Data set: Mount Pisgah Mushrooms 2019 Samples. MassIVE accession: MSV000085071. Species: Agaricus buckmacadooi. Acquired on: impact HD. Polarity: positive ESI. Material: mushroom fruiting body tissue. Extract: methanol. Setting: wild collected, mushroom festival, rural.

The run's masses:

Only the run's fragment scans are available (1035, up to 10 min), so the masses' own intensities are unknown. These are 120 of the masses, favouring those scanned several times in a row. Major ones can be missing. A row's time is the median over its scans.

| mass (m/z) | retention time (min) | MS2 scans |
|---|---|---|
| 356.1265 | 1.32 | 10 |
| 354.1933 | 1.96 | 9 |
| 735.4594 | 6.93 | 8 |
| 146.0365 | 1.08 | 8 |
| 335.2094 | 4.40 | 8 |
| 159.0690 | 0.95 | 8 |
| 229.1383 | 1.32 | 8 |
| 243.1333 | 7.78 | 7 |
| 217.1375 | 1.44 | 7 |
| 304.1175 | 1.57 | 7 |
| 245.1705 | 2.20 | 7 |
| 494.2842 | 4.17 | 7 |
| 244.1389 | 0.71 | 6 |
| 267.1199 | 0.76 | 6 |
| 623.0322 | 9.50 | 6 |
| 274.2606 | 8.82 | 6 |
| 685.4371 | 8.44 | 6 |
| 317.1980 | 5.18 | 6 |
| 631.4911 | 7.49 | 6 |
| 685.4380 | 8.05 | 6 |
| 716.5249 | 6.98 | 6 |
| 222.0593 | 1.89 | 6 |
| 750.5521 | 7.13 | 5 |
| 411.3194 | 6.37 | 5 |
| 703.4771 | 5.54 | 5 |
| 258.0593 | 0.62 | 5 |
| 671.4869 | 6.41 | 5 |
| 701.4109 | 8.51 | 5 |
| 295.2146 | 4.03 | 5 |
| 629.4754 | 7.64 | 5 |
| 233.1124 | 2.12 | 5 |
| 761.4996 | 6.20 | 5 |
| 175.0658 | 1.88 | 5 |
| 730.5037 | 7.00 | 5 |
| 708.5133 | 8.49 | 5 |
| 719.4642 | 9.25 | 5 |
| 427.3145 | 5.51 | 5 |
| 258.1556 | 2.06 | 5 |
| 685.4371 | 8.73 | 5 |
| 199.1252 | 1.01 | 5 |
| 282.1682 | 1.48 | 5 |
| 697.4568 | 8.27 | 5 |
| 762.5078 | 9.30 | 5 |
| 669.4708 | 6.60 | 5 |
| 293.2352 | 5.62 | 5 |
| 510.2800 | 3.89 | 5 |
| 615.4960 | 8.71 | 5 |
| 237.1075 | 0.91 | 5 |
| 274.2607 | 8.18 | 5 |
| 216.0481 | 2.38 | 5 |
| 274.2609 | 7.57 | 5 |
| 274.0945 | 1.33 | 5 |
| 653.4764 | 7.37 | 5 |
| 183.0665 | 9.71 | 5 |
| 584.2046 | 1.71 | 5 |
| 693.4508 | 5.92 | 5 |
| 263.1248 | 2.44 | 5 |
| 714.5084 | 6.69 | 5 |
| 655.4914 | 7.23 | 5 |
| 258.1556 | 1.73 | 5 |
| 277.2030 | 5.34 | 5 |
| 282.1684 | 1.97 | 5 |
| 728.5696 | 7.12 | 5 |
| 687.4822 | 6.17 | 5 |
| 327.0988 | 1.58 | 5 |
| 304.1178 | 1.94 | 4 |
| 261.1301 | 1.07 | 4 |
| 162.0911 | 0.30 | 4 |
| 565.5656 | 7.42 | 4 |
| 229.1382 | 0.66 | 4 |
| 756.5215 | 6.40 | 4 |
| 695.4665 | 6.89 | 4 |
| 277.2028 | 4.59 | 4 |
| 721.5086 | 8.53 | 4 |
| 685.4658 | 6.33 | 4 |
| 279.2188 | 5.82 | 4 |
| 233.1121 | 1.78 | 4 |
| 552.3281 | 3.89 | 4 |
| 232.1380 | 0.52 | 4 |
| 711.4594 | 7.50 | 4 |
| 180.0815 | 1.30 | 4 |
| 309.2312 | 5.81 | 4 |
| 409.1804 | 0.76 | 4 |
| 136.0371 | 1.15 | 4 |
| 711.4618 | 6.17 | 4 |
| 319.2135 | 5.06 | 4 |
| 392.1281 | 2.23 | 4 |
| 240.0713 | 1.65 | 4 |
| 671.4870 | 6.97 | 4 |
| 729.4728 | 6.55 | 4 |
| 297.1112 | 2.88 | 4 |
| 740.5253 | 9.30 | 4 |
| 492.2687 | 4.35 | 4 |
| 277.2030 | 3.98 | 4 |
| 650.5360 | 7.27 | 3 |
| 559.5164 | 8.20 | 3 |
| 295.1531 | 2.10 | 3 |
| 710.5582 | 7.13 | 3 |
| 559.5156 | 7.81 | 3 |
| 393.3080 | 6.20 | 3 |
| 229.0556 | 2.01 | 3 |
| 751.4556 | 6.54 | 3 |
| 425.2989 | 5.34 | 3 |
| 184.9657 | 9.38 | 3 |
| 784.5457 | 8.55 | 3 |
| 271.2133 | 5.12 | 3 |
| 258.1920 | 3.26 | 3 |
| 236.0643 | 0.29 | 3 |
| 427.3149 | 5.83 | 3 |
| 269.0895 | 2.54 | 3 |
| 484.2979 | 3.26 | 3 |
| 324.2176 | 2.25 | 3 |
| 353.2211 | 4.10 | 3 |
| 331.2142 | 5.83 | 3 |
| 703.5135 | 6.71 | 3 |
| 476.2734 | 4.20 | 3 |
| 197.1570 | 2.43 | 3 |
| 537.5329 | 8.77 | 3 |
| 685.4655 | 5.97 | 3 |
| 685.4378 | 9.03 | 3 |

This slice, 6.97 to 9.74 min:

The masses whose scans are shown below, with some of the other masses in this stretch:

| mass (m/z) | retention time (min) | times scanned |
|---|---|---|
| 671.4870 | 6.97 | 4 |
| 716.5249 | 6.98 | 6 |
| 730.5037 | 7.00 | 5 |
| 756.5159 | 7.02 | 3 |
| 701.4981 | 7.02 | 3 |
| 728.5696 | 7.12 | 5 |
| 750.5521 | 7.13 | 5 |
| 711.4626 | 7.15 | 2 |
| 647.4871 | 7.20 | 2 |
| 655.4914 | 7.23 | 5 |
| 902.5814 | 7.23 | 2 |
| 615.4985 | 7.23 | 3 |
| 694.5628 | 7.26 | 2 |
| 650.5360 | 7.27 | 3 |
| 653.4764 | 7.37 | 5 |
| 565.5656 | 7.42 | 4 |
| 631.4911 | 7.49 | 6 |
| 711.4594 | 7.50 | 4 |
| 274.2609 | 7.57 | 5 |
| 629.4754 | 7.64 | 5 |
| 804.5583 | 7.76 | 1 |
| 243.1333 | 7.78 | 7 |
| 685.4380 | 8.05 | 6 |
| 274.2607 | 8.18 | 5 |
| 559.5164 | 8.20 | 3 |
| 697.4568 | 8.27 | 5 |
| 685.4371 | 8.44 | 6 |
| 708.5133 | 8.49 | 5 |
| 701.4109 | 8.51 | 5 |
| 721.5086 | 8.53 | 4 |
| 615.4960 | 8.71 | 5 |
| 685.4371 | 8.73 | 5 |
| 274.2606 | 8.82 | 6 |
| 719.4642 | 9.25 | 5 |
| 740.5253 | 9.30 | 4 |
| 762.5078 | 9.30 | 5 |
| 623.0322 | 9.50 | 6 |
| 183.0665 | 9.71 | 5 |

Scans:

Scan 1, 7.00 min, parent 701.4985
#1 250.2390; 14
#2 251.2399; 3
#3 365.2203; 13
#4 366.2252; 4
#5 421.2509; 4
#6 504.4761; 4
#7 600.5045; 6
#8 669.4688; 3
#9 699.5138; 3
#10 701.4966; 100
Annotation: Precursor loses CH4O to 669.4688.

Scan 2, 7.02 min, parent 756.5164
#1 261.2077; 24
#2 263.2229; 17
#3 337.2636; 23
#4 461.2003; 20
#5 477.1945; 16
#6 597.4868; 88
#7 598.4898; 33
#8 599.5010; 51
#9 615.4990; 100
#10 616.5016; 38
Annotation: Unassigned.

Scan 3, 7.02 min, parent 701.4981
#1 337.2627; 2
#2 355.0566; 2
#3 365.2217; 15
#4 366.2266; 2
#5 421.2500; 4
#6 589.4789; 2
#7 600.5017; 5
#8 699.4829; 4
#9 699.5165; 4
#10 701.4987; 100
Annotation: No annotation.

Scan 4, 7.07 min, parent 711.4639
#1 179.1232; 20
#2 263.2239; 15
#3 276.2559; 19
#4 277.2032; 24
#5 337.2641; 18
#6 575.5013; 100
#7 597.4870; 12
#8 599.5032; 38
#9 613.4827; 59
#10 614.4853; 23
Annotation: Precursor loses H3PO4 to 613.4827.

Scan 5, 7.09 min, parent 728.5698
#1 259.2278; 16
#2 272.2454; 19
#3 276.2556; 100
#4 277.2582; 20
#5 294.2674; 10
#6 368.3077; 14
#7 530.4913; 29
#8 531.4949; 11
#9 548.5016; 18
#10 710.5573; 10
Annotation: Tentative composition C41H78NO9+. A better scan would help confirm this.

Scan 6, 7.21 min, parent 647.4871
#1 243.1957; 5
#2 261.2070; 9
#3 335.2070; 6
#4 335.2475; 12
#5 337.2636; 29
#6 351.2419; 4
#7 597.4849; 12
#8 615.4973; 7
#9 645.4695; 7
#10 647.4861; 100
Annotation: Tentative formulas, best first: C34H67N2O9+, score 0.11.

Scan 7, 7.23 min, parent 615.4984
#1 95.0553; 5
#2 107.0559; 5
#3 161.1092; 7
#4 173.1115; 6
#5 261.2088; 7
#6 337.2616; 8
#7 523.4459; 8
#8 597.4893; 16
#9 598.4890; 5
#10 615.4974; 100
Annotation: No annotation.

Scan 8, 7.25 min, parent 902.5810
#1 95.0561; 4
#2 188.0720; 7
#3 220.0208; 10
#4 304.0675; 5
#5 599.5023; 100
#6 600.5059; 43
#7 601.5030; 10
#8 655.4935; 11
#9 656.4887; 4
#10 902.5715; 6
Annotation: Tentative composition C47H85NO13P+. This spectrum alone may not be enough to confirm it. (p = 0.65).
Peak assignments:
220.0208 = C3H11NO8P+
304.0675 = C11H14NO9+
599.5023 = C39H67O4+
601.5030 = C35H69O7+
902.5715 = C47H85NO13P+ precursor

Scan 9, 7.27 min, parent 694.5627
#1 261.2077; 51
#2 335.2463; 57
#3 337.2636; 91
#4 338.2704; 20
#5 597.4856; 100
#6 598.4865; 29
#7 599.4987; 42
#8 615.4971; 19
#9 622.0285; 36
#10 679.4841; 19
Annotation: Not annotated.

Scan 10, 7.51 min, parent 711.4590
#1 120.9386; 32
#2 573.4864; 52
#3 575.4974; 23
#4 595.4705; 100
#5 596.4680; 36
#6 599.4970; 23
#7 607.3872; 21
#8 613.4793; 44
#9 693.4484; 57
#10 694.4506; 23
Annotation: Precursor loses H2O to 693.4484, H3PO4 to 613.4793.

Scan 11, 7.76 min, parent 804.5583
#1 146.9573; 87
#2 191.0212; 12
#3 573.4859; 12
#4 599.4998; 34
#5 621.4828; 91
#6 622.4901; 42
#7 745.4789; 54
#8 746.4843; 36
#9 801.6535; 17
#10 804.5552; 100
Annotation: Tentative composition C44H80NNaO8P+. Another ion of the same compound would help confirm this. (p = 0.63).
Peak assignments:
191.0212 = C9H5NO4+•
599.4998 = C37H68NaO4+
622.4901 = C35H70NNaO4P+
745.4789 = C41H71NaO8P+ loss of C3H9N
746.4843 = C41H72NaO8P+•
804.5552 = C44H80NNaO8P+ precursor

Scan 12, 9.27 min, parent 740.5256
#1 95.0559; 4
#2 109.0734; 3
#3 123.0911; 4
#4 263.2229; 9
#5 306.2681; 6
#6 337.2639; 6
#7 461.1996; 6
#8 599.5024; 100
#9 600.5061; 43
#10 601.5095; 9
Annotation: Lipid: PE 36:4 (C41H74NO8P, [M+H]+).
Peak assignments:
263.2229 = C14H31O4+
599.5024 = C39H67O4+

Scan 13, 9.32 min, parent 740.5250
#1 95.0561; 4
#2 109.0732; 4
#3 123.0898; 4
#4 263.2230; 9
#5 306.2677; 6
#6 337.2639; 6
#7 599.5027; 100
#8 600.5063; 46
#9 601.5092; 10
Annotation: PE 36:4, C41H74NO8P, [M+H]+; phosphatidylethanolamine by its class-specific fragments.
Peak assignments:
263.2230 = C14H31O4+
599.5027 = C39H67O4+

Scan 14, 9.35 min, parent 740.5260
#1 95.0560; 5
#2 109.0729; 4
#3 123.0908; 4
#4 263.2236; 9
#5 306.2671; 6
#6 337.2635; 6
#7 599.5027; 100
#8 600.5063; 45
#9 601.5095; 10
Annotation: [M+H]+ of PE 36:4, C41H74NO8P (rule-based lipid annotation).
Peak assignments:
599.5027 = C39H67O4+

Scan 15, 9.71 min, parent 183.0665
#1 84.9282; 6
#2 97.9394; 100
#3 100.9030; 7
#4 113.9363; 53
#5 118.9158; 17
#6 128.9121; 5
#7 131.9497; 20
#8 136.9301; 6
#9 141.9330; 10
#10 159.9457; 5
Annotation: Likely inorganic or metal-containing ion. (p = 0.80)

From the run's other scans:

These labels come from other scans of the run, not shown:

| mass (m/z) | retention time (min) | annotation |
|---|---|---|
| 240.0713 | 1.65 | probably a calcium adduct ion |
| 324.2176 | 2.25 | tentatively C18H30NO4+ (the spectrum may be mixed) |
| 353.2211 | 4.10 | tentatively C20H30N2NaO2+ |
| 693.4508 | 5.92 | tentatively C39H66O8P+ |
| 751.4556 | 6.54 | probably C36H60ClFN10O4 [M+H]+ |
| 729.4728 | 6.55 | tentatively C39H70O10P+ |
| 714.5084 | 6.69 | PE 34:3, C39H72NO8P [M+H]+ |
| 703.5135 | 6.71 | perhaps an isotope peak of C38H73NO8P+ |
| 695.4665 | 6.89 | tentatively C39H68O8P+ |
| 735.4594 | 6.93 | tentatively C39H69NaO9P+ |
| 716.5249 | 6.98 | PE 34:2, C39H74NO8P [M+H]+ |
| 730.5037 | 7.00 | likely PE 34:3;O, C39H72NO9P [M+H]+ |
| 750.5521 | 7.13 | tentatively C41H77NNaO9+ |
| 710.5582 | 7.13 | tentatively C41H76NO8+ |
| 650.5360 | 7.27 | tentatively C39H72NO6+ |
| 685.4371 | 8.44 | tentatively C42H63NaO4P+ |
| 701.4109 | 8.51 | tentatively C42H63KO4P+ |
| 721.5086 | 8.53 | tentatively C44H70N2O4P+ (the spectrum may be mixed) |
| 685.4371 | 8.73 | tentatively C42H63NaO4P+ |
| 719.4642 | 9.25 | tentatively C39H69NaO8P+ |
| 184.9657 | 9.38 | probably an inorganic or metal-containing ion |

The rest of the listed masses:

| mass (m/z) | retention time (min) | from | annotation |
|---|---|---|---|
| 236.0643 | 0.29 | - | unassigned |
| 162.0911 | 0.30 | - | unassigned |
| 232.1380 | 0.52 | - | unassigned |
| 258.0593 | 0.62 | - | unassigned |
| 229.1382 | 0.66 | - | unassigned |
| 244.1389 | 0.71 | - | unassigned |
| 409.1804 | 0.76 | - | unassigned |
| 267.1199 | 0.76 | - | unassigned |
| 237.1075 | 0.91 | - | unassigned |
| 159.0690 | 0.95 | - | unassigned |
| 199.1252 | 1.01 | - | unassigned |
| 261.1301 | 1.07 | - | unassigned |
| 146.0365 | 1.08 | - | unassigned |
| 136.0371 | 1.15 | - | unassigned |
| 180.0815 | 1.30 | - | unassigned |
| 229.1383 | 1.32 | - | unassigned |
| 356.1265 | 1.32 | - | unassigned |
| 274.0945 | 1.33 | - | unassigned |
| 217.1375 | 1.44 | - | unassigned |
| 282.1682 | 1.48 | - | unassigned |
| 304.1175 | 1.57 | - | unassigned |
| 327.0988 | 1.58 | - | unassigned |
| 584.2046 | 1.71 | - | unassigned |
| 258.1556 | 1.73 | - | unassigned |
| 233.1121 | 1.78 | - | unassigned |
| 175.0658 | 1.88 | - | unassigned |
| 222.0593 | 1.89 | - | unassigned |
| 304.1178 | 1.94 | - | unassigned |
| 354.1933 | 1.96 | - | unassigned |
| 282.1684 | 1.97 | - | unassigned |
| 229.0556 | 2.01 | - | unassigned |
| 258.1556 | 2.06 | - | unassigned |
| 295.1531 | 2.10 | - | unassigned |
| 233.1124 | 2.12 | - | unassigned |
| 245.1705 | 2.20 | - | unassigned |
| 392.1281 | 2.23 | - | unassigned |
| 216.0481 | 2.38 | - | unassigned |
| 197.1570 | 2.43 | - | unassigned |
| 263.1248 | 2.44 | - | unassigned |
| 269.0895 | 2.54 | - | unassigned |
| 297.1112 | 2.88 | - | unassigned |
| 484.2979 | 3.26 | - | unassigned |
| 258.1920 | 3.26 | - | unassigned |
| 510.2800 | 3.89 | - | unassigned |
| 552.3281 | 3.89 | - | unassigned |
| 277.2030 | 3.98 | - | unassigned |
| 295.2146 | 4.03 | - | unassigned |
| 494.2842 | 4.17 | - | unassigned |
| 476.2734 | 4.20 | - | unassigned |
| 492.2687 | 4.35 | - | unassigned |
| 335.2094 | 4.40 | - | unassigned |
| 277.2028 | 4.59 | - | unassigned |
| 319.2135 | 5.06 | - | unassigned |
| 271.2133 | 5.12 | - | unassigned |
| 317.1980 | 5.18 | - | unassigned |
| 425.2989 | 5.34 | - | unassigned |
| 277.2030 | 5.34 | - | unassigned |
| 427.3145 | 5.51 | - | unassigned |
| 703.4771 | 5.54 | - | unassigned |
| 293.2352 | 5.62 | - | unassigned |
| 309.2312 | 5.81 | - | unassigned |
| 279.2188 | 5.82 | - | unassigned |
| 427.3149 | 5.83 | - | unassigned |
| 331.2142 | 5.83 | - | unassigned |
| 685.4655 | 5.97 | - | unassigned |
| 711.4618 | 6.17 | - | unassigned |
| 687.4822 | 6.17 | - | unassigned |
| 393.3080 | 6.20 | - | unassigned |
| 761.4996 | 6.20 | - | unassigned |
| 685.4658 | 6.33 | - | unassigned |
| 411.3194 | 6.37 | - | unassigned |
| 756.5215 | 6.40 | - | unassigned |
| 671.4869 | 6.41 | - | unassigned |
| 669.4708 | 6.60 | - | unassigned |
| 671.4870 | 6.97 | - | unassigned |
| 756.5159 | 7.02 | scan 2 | unassigned |
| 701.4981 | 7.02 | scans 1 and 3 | unassigned |
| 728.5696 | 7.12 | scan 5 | tentatively C41H78NO9+ |
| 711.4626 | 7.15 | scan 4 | unassigned |
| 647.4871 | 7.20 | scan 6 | unassigned |
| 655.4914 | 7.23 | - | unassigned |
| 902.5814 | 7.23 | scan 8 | tentatively C47H85NO13P+ |
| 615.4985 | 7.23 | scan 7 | unassigned |
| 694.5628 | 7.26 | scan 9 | unassigned |
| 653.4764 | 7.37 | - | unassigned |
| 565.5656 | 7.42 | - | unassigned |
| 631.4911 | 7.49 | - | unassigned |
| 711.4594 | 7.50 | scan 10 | unassigned |
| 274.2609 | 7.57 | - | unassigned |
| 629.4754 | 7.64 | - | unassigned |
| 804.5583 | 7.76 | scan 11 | tentatively C44H80NNaO8P+ |
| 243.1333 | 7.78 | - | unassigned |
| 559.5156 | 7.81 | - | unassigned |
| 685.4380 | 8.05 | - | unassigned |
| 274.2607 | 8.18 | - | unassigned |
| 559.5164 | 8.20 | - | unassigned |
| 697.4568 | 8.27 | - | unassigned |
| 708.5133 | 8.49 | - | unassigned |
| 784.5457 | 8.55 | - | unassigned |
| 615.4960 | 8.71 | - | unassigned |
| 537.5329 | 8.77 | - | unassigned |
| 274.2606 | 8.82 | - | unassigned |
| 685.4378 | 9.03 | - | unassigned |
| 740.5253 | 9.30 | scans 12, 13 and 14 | PE 36:4, C41H74NO8P [M+H]+ |
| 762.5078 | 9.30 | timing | probably [M+Na]+ of the molecule that gives 740.5253 (PE 36:4) |
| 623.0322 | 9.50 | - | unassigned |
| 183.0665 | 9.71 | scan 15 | probably an inorganic or metal-containing ion |

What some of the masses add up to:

- At 9.30 min, 2 masses probably come from one molecule, PE 36:4 (C41H74NO8P): 740.5253 [M+H]+ and 762.5078 [M+Na]+.